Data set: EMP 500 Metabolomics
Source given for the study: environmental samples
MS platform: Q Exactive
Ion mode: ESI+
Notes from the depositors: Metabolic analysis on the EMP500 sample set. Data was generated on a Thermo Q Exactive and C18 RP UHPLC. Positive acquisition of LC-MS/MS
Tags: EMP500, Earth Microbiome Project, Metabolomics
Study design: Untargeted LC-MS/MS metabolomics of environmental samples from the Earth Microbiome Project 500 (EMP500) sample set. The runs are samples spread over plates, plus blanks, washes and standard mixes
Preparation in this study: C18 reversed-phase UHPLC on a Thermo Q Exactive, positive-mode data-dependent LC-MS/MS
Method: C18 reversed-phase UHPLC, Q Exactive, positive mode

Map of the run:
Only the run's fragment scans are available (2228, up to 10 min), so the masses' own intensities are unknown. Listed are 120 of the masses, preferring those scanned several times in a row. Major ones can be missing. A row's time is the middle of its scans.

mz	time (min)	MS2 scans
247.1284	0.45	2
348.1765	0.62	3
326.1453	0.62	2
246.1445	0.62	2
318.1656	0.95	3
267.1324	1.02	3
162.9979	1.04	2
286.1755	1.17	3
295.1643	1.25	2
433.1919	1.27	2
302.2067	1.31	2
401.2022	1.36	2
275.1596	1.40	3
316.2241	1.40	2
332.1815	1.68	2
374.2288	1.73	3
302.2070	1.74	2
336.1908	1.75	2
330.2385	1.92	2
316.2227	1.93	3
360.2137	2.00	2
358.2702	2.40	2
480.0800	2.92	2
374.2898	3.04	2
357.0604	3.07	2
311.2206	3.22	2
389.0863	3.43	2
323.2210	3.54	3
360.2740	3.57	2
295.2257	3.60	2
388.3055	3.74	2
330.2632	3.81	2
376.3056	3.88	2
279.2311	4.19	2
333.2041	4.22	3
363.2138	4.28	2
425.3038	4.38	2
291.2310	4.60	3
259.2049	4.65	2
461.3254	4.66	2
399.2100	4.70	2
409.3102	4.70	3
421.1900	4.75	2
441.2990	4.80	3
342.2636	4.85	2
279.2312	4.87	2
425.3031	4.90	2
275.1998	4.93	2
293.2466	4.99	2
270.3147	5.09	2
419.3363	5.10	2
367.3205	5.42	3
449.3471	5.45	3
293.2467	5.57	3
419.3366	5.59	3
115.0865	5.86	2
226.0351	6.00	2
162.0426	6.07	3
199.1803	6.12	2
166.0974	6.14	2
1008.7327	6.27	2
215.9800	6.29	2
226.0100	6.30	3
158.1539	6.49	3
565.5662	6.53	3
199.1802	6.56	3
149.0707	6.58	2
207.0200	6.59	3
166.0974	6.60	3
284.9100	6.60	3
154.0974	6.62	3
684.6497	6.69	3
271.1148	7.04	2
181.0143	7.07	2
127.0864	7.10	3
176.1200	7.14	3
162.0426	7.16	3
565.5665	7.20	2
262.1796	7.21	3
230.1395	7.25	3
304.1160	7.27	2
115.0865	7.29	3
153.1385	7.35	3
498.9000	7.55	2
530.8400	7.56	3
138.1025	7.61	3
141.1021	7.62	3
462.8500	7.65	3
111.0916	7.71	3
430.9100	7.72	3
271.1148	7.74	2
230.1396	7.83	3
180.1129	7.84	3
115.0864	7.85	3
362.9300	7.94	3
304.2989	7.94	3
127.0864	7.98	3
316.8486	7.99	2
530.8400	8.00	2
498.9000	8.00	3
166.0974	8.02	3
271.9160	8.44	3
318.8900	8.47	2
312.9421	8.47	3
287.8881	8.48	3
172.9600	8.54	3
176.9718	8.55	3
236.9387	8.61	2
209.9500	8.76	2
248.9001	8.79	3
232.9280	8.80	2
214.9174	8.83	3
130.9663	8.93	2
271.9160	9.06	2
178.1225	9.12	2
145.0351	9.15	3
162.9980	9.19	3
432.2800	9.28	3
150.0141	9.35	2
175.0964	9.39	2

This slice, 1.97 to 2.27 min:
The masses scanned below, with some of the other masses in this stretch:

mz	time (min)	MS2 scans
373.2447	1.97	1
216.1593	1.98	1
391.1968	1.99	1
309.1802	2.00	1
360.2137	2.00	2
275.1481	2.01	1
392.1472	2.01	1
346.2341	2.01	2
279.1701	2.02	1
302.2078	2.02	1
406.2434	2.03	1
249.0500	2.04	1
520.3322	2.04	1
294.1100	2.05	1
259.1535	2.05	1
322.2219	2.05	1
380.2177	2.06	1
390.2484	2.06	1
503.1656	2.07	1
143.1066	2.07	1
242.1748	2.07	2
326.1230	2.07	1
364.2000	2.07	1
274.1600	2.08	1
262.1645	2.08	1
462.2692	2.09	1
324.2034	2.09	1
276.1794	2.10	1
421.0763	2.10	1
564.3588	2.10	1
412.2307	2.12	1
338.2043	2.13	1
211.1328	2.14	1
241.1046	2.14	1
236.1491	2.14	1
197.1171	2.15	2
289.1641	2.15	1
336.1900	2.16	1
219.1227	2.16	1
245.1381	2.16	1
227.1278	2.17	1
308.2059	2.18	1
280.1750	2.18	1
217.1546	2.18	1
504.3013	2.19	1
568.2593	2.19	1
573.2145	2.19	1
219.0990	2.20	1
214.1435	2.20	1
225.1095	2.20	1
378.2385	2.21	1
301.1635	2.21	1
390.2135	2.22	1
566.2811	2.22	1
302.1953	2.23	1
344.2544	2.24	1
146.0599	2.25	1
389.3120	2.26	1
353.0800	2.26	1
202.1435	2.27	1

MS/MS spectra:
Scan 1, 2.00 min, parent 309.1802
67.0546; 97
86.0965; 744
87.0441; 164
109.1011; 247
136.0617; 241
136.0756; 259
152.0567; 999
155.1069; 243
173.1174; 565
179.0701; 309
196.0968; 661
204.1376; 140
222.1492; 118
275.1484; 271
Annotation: Ion C16H25N2O4+, likely [M+H]+ of C16H24N2O4; structure open. (p = 0.82). Class: Carboxylic acids and derivatives.
Fragment ions: 67.0546 = C5H7+; 86.0965 = C5H12N+; 87.0441 = C4H7O2+; 109.1011 = C8H13+; 136.0756 = C8H10NO+; 155.1069 = C9H15O2+; 173.1174 = C9H17O3+; 179.0701 = C10H11O3+; 196.0968 = C10H14NO3+; 204.1376 = C13H18NO+; 222.1492 = C13H20NO2+ (C3H5NO2 lost)
Possible structures for C16H24N2O4 [M+H]+ (probability): COC(=O)C(Cc1ccc(O)cc1)NC(=O)C(N)CC(C)C (24%); CCC(C)C(N)C(=O)NC(Cc1ccc(O)cc1)C(=O)OC (in silico) (9%); none of these (67%)

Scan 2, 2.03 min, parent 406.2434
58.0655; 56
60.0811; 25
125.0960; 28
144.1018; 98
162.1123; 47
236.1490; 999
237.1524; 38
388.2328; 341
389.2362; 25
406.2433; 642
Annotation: Ion C19H36NO8+, likely [M+H]+ of C19H35NO8; structure open. (p = 0.97). Class: Fatty Acyls.
Fragment ions: 58.0655 = C3H8N+; 144.1018 = C7H14NO2+; 162.1123 = C7H16NO3+; 236.1490 = C10H22NO5+; 388.2328 = C19H34NO7+ (H2O lost); 406.2433 = precursor

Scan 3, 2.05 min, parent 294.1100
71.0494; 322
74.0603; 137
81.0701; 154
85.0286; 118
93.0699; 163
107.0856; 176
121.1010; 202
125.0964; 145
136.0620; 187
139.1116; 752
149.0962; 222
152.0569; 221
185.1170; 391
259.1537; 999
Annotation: Ion formula probably C16H17NNaO3+. Another ion of the same compound would help confirm this.

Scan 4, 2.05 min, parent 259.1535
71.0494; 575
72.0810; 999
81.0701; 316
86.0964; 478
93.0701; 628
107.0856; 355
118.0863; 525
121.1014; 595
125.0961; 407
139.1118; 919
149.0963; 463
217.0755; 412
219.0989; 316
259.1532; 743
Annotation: By mass alone: 139.1118 C9H15O+, 125.0961 C8H13O+, 121.1014 C9H13+, 107.0856 C8H11+, 93.0701 C7H9+, 86.0964 C5H12N+, 81.0701 C6H9+, 72.0810 C4H10N+, 71.0494 C4H7O+. Often a marker: 86.0964 (leucine or isoleucine immonium); isomers are possible.

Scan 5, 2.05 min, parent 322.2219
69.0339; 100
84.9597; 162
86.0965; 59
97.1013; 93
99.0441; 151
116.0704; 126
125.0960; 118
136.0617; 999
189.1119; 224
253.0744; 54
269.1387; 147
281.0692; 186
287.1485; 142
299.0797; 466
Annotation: By mass alone: 136.0617 C5H6N5+, 116.0704 C5H10NO2+, 99.0441 C5H7O2+, 97.1013 C7H13+, 86.0965 C5H12N+, 69.0339 C4H5O+. Often a marker: 136.0617 (protonated adenine); isomers are possible.

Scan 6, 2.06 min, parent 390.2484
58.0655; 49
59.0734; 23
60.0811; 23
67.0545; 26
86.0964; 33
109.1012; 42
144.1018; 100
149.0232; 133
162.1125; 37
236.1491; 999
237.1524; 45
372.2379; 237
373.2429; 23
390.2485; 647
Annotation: Level 4: C19H35NO7 | [M+H]+.
Fragment ions: 58.0655 = C3H8N+; 109.1012 = C8H13+; 144.1018 = C7H14NO2+; 149.0232 = C8H5O3+; 236.1491 = C10H22NO5+; 372.2379 = C19H34NO6+ (H2O lost); 390.2485 = precursor

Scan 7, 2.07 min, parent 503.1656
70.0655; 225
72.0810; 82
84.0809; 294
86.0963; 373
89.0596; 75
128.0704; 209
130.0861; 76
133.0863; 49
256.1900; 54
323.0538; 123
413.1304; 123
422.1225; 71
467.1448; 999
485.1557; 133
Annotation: Precursor loses H2O to 485.1557, 2 H2O to 467.1448. By mass alone: 89.0596 C4H9O2+, 86.0963 C5H12N+, 84.0809 C5H10N+, 72.0810 C4H10N+, 70.0655 C4H8N+. Often a marker: 86.0963 (leucine or isoleucine immonium), 84.0809 (lysine or pipecolate immonium), 70.0655 (proline immonium); isomers are possible. Ranked ion formulas (unconfirmed): C24H27N2O10+, score 0.48.

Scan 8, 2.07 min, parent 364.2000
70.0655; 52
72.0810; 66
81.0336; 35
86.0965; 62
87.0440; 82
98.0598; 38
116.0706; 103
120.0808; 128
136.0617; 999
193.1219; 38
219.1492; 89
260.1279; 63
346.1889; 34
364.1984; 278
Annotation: By mass alone: 136.0617 C5H6N5+, 120.0808 C8H10N+, 116.0706 C5H10NO2+, 87.0440 C4H7O2+, 86.0965 C5H12N+, 72.0810 C4H10N+, 70.0655 C4H8N+. Often a marker: 136.0617 (protonated adenine); isomers are possible.

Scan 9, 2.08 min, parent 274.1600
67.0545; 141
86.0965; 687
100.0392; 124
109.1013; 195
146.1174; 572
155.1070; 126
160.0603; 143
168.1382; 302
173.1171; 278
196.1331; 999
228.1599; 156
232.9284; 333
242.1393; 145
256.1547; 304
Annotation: By mass alone: 155.1070 C9H15O2+, 109.1013 C8H13+, 100.0392 C4H6NO2+, 86.0965 C5H12N+, 67.0545 C5H7+. Often a marker: 86.0965 (leucine or isoleucine immonium); isomers are possible.

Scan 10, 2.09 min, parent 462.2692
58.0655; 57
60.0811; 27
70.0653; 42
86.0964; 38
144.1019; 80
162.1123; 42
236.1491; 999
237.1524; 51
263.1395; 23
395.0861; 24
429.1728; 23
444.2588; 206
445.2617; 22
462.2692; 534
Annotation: Level 4: C22H39NO9 | [M+H]+.
Fragment ions: 58.0655 = C3H8N+; 70.0653 = C4H8N+; 144.1019 = C7H14NO2+; 162.1123 = C7H16NO3+; 236.1491 = C10H22NO5+; 444.2588 = C22H38NO8+ (H2O lost); 462.2692 = precursor

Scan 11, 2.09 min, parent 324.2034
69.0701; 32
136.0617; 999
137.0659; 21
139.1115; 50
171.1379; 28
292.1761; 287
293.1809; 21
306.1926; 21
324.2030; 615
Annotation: Ranked ion formulas (unconfirmed): C15H26N5O3+, score 0.54. If right, neutral C15H25N5O3, [M+H]+. If C15H26N5O3+: peaks explained: 292.1761 C14H22N5O2+, 139.1115 C9H15O+, 136.0617 C5H6N5+.

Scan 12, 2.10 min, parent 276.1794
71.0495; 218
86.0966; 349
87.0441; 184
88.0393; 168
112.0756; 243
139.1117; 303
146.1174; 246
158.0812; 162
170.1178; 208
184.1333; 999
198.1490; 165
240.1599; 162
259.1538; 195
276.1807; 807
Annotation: Ion formula probably C13H26NO5+. (p = 0.65).
Fragment ions: 71.0495 = C4H7O+; 86.0966 = C5H12N+; 87.0441 = C4H7O2+; 88.0393 = C3H6NO2+; 112.0756 = C6H10NO+; 139.1117 = C9H15O+; 146.1174 = C7H16NO2+; 158.0812 = C7H12NO3+; 170.1178 = C9H16NO2+; 184.1333 = C10H18NO2+ (C3H8O3 lost); 198.1490 = C11H20NO2+ (C2H6O3 lost); 240.1599 = C13H22NO3+ (2 H2O lost); 259.1538 = C13H23O5+ (NH3 lost); 276.1807 = precursor

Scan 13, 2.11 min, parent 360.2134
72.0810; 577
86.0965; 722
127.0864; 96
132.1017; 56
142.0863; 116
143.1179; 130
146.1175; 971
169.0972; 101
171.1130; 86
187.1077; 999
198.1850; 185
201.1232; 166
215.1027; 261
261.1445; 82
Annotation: Ion C16H30N3O6+, likely [M+H]+ of C16H29N3O6; structure open. (p = 0.98).
Fragment ions: 72.0810 = C4H10N+; 86.0965 = C5H12N+; 127.0864 = C6H11N2O+; 132.1017 = C6H14NO2+; 142.0863 = C7H12NO2+; 143.1179 = C7H15N2O+; 146.1175 = C7H16NO2+; 169.0972 = C8H13N2O2+; 171.1130 = C8H15N2O2+; 187.1077 = C8H15N2O3+; 198.1850 = C12H24NO+; 201.1232 = C9H17N2O3+; 215.1027 = C9H15N2O4+; 261.1445 = C11H21N2O5+ (C5H9NO lost)

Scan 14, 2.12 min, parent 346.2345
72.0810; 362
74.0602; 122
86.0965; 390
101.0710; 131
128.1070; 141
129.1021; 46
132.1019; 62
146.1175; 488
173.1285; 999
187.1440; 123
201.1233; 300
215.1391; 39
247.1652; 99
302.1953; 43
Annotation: Ion C16H32N3O5+, likely [M+H]+ of C16H31N3O5; structure open. (p = 0.98).
Fragment ions: 72.0810 = C4H10N+; 74.0602 = C3H8NO+; 86.0965 = C5H12N+; 101.0710 = C4H9N2O+; 128.1070 = C7H14NO+; 129.1021 = C6H13N2O+; 132.1019 = C6H14NO2+; 146.1175 = C7H16NO2+; 173.1285 = C8H17N2O2+; 187.1440 = C9H19N2O2+; 201.1233 = C9H17N2O3+; 247.1652 = C11H23N2O4+ (C5H9NO lost); 302.1953 = C15H28NO5+ (CH4N2 lost)

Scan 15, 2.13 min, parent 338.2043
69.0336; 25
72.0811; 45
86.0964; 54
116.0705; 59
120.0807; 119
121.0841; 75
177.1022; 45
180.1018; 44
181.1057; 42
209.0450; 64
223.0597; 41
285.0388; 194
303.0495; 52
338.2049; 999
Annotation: Ion C15H29N3NaO4+, likely [M+Na]+ of C15H29N3O4; structure open. Another ion of the same compound would help confirm this. (p = 0.86).
Fragment ions: 69.0336 = C4H5O+; 72.0811 = C4H10N+; 86.0964 = C5H12N+; 116.0705 = C5H10NO2+; 120.0807 = C8H10N+; 177.1022 = C10H13N2O+; 180.1018 = C10H14NO2+; 338.2049 = precursor

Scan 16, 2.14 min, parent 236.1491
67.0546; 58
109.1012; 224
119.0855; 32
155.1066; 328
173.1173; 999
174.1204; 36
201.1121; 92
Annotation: The ion is C10H22NO5+. (p = 1.00).
Fragment ions: 67.0546 = C5H7+; 109.1012 = C8H13+; 155.1066 = C9H15O2+; 173.1173 = C9H17O3+ (CH5NO2 lost); 201.1121 = C10H17O4+ (H2O + NH3 lost)

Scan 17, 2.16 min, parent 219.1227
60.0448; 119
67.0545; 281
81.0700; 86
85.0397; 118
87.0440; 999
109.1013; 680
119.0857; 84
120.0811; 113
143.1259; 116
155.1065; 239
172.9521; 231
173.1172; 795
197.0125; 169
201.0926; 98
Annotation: Precursor loses CH2O2 to 173.1172, CH2O2 + H2O to 155.1065. By mass alone: 120.0811 C8H10N+, 109.1013 C8H13+, 87.0440 C4H7O2+, 85.0397 C3H5N2O+, 81.0700 C6H9+, 67.0545 C5H7+, 60.0448 C2H6NO+.

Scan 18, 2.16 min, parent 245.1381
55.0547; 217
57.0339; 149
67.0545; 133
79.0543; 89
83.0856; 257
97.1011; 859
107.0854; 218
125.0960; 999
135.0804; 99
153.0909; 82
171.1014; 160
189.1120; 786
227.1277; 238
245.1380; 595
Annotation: The ion is C12H21O5+. (p = 1.00).
Fragment ions: 55.0547 = C4H7+; 57.0339 = C3H5O+; 67.0545 = C5H7+; 79.0543 = C6H7+; 83.0856 = C6H11+; 97.1011 = C7H13+; 107.0854 = C8H11+; 125.0960 = C8H13O+; 135.0804 = C9H11O+; 153.0909 = C9H13O2+ (C3H8O3 lost); 171.1014 = C9H15O3+ (C3H6O2 lost); 189.1120 = C9H17O4+ (C3H4O lost); 227.1277 = C12H19O4+ (H2O lost); 245.1380 = precursor

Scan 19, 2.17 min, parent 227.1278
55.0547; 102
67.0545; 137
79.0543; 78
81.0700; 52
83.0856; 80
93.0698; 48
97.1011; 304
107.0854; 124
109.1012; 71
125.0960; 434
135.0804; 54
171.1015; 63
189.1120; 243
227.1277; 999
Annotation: The ion is C12H19O4+. (p = 1.00).
Fragment ions: 55.0547 = C4H7+; 67.0545 = C5H7+; 79.0543 = C6H7+; 81.0700 = C6H9+; 83.0856 = C6H11+; 93.0698 = C7H9+; 97.1011 = C7H13+; 107.0854 = C8H11+; 109.1012 = C8H13+; 125.0960 = C8H13O+; 135.0804 = C9H11O+ (C3H8O3 lost); 171.1015 = C9H15O3+ (C3H4O lost); 189.1120 = C9H17O4+ (C3H2 lost); 227.1277 = precursor

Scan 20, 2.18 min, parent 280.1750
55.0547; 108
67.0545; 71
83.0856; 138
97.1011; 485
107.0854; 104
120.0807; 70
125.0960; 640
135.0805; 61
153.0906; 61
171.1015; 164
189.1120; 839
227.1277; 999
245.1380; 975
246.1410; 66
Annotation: Ion C12H26NO6+, likely [M+NH4]+ of C12H22O6; structure open. (p = 1.00).
Fragment ions: 55.0547 = C4H7+; 67.0545 = C5H7+; 83.0856 = C6H11+; 97.1011 = C7H13+; 107.0854 = C8H11+; 125.0960 = C8H13O+; 135.0805 = C9H11O+; 153.0906 = C9H13O2+; 171.1015 = C9H15O3+; 189.1120 = C9H17O4+ (C3H9NO2 lost); 227.1277 = C12H19O4+ (2 H2O + NH3 lost); 245.1380 = C12H21O5+ (H2O + NH3 lost)

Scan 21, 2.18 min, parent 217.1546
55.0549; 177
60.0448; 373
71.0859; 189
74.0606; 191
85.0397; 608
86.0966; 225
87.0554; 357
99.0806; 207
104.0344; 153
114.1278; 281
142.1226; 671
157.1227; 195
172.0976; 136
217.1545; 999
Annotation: The ion is C10H21N2O3+. (p = 0.99).
Fragment ions: 55.0549 = C4H7+; 60.0448 = C2H6NO+; 71.0859 = C5H11+; 74.0606 = C3H8NO+; 85.0397 = C3H5N2O+; 86.0966 = C5H12N+; 87.0554 = C3H7N2O+; 99.0806 = C6H11O+; 104.0344 = C3H6NO3+; 114.1278 = C7H16N+; 142.1226 = C8H16NO+ (C2H5NO2 lost); 157.1227 = C9H17O2+ (CH4N2O lost); 172.0976 = C8H14NO3+ (C2H7N lost); 217.1545 = precursor

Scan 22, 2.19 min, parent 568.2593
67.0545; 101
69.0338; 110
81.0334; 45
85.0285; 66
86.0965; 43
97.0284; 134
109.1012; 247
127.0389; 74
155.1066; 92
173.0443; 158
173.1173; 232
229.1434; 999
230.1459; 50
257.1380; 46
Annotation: Ion C24H42NO14+; neutral C24H38O14, RDBE 6; structure open.
Fragment ions: 67.0545 = C5H7+; 69.0338 = C4H5O+; 81.0334 = C5H5O+; 85.0285 = C4H5O2+; 97.0284 = C5H5O2+; 109.1012 = C8H13+; 127.0389 = C6H7O3+; 155.1066 = C9H15O2+; 173.0443 = C7H9O5+; 173.1173 = C9H17O3+; 229.1434 = C12H21O4+; 257.1380 = C13H21O5+

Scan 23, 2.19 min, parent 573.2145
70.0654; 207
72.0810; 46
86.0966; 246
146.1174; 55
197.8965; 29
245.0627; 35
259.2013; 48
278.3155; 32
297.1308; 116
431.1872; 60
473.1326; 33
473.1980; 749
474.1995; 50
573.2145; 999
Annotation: By mass alone: 86.0966 C5H12N+, 72.0810 C4H10N+, 70.0654 C4H8N+. Often a marker: 86.0966 (leucine or isoleucine immonium), 70.0654 (proline immonium); isomers are possible.

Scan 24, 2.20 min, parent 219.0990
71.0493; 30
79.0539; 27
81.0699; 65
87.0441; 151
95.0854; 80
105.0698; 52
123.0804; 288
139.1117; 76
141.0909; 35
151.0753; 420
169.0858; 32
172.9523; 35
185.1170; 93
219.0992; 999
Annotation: The ion is C11H16NaO3+. Another ion of the same compound would help confirm this. (p = 0.93).
Fragment ions: 71.0493 = C4H7O+; 79.0539 = C6H7+; 81.0699 = C6H9+; 87.0441 = C4H7O2+; 95.0854 = C7H11+; 105.0698 = C8H9+; 123.0804 = C8H11O+ (C3H5NaO2 lost); 139.1117 = C9H15O+ (C2HNaO2 lost); 141.0909 = C8H13O2+ (C3H3NaO lost); 151.0753 = C9H11O2+ (C2H5NaO lost); 169.0858 = C9H13O3+ (C2H3Na lost); 219.0992 = precursor

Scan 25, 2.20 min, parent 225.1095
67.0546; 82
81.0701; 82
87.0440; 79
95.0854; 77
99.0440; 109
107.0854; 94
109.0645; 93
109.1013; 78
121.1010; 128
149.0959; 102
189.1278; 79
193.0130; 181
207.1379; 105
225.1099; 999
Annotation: Ion formula probably C10H18NaO4+. This spectrum alone may not be enough to confirm it. (p = 0.67).
Fragment ions: 67.0546 = C5H7+; 81.0701 = C6H9+; 87.0440 = C4H7O2+; 95.0854 = C7H11+; 99.0440 = C5H7O2+; 107.0854 = C8H11+; 109.0645 = C7H9O+; 109.1013 = C8H13+; 121.1010 = C9H13+; 149.0959 = C10H13O+; 225.1099 = precursor

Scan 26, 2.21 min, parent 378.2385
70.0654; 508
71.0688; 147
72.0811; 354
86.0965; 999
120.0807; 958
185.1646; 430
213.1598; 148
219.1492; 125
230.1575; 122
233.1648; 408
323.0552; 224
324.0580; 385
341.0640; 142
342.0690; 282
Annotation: Ion C20H32N3O4+, likely [M+H]+ of C20H31N3O4; structure open. (p = 0.95).
Fragment ions: 70.0654 = C4H8N+; 72.0811 = C4H10N+; 86.0965 = C5H12N+; 120.0807 = C8H10N+; 185.1646 = C10H21N2O+; 213.1598 = C11H21N2O2+; 219.1492 = C13H19N2O+; 233.1648 = C14H21N2O+
Possible structures for C20H31N3O4 [M+H]+ (probability): Ile-Phe-Val, CCC(C)C(N)C(=O)NC(Cc1ccccc1)C(=O)NC(C(=O)O)C(C)C (23%); Leu-Phe-Val, CC(C)CC(N)C(=O)NC(Cc1ccccc1)C(=O)NC(C(=O)O)C(C)C (5%); Leu-Val-Phe, CC(C)CC(N)C(=O)NC(C(=O)NC(Cc1ccccc1)C(=O)O)C(C)C (4%); none of these (68%)

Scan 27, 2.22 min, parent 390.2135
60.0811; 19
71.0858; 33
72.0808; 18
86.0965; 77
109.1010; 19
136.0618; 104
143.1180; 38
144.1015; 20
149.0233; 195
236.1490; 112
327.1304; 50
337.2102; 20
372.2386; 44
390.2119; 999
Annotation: By mass alone: 143.1180 C7H15N2O+, 109.1010 C8H13+, 86.0965 C5H12N+, 72.0808 C4H10N+, 71.0858 C5H11+, 60.0811 C3H10N+. Often a marker: 86.0965 (leucine or isoleucine immonium); isomers are possible.

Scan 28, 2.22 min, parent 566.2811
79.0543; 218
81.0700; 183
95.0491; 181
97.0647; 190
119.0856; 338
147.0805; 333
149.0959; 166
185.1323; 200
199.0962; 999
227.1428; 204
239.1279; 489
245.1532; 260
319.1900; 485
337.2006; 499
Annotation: Ranked ion formulas (unconfirmed): C25H44NO13+, score 0.54. If C25H44NO13+: assigned ions: 337.2006 C19H29O5+, 245.1532 C16H21O2+, 239.1279 C13H19O4+, 227.1428 C16H19O+, 199.0962 C10H15O4+, 185.1323 C14H17+, 149.0959 C10H13O+, 147.0805 C10H11O+, 119.0856 C9H11+, 97.0647 C6H9O+, 95.0491 C6H7O+, 81.0700 C6H9+, 79.0543 C6H7+.

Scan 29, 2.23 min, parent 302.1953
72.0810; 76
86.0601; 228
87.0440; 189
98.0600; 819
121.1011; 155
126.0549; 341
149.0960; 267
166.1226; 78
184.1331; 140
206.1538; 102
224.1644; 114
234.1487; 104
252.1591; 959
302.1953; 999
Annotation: Ion C15H28NO5+, likely [M+H]+ of C15H27NO5; structure open. (p = 0.96).
Fragment ions: 72.0810 = C4H10N+; 86.0601 = C4H8NO+; 87.0440 = C4H7O2+; 98.0600 = C5H8NO+; 121.1011 = C9H13+; 126.0549 = C6H8NO2+; 149.0960 = C10H13O+; 166.1226 = C10H16NO+; 184.1331 = C10H18NO2+; 206.1538 = C13H20NO+; 224.1644 = C13H22NO2+ (C2H6O3 lost); 234.1487 = C14H20NO2+; 252.1591 = C14H22NO3+; 302.1953 = precursor

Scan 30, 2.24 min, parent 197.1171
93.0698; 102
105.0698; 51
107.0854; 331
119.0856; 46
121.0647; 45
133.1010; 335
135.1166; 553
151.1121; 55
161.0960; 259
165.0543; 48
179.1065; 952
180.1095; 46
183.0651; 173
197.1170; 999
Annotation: C11H16O3, seen as [M+H]+. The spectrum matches Loliolide, CC1(C)CC(O)CC2(C)OC(=O)C=C12 (MSI level 2).
Fragment ions: 93.0698 = C7H9+; 105.0698 = C8H9+ (C3H8O3 lost); 107.0854 = C8H11+ (C3H6O3 lost); 119.0856 = C9H11+ (C2H6O3 lost); 121.0647 = C8H9O+ (C3H8O2 lost); 133.1010 = C10H13+ (CH2O2 + H2O lost); 135.1166 = C10H15+ (CH2O3 lost); 151.1121 = C10H15O+ (CH2O2 lost); 161.0960 = C11H13O+ (2 H2O lost); 179.1065 = C11H15O2+ (H2O lost); 197.1170 = precursor

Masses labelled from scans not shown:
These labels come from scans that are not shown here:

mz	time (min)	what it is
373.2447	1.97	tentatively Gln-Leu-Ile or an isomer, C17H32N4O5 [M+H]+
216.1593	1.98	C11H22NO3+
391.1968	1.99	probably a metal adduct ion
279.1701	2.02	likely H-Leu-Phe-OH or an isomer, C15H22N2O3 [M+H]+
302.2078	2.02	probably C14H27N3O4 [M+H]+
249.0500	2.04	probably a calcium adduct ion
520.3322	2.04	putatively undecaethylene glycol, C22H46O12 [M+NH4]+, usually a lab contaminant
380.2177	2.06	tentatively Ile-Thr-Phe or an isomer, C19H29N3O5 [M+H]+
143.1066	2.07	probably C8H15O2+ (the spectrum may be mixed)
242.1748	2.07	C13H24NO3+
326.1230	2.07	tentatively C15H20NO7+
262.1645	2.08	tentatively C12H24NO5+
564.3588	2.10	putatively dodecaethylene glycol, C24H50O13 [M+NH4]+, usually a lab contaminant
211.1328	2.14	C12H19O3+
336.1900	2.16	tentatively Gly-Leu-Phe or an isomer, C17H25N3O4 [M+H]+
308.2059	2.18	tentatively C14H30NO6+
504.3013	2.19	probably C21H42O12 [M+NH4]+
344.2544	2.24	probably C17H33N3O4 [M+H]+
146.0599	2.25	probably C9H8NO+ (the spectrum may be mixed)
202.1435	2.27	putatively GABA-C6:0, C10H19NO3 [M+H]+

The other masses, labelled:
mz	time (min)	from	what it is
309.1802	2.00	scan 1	probably C16H24N2O4 [M+H]+
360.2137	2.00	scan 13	probably C16H29N3O6 [M+H]+
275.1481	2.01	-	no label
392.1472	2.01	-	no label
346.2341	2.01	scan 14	probably C16H31N3O5 [M+H]+
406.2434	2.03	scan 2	probably C19H35NO8 [M+H]+
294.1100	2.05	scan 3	tentatively C16H17NNaO3+
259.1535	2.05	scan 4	no label
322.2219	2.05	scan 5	no label
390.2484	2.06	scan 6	probably C19H35NO7 [M+H]+
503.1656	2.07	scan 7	no label
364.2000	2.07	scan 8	no label
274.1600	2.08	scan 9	no label
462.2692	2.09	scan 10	probably C22H39NO9 [M+H]+
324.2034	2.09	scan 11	no label
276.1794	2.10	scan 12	tentatively C13H26NO5+
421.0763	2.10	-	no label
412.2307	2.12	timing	probably [M+Na]+ of the molecule that gives 390.2484 (C19H35NO7)
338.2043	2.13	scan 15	probably C15H29N3O4 [M+Na]+
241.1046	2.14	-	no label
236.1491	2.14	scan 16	C10H22NO5+
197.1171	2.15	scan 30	putatively Loliolide, C11H16O3 [M+H]+
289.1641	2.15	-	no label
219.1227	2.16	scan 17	no label
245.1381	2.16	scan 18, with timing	probably [M+H-H2O]+ of the molecule that gives 280.1750 (C12H22O6)
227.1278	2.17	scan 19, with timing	probably [M+H-2H2O]+ of the molecule that gives 280.1750 (C12H22O6)
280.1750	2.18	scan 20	probably C12H22O6 [M+NH4]+
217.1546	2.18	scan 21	C10H21N2O3+
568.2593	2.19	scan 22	C24H42NO14+
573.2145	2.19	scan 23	no label
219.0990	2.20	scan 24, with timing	probably [M+Na]+ of the molecule that gives 197.1171 (putatively Loliolide)
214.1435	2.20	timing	probably [M+NH4]+ of the molecule that gives 197.1171 (putatively Loliolide)
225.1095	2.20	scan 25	tentatively C10H18NaO4+
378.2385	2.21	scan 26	probably C20H31N3O4 [M+H]+
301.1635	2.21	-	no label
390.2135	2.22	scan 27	no label
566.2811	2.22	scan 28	no label
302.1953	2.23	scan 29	probably C15H27NO5 [M+H]+
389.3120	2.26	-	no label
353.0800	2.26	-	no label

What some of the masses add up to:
- At 2.06 min, 2 masses probably come from one molecule, C19H35NO7: 390.2484 [M+H]+ and 412.2307 [M+Na]+.
- At 2.15 min, 3 masses probably come from one molecule, putatively Loliolide (C11H16O3): 197.1171 [M+H]+, 219.0990 [M+Na]+ and 214.1435 [M+NH4]+.
- At 2.18 min, 3 masses probably come from one molecule, C12H22O6: 280.1750 [M+NH4]+, 245.1381 [M+H-H2O]+ and 227.1278 [M+H-2H2O]+.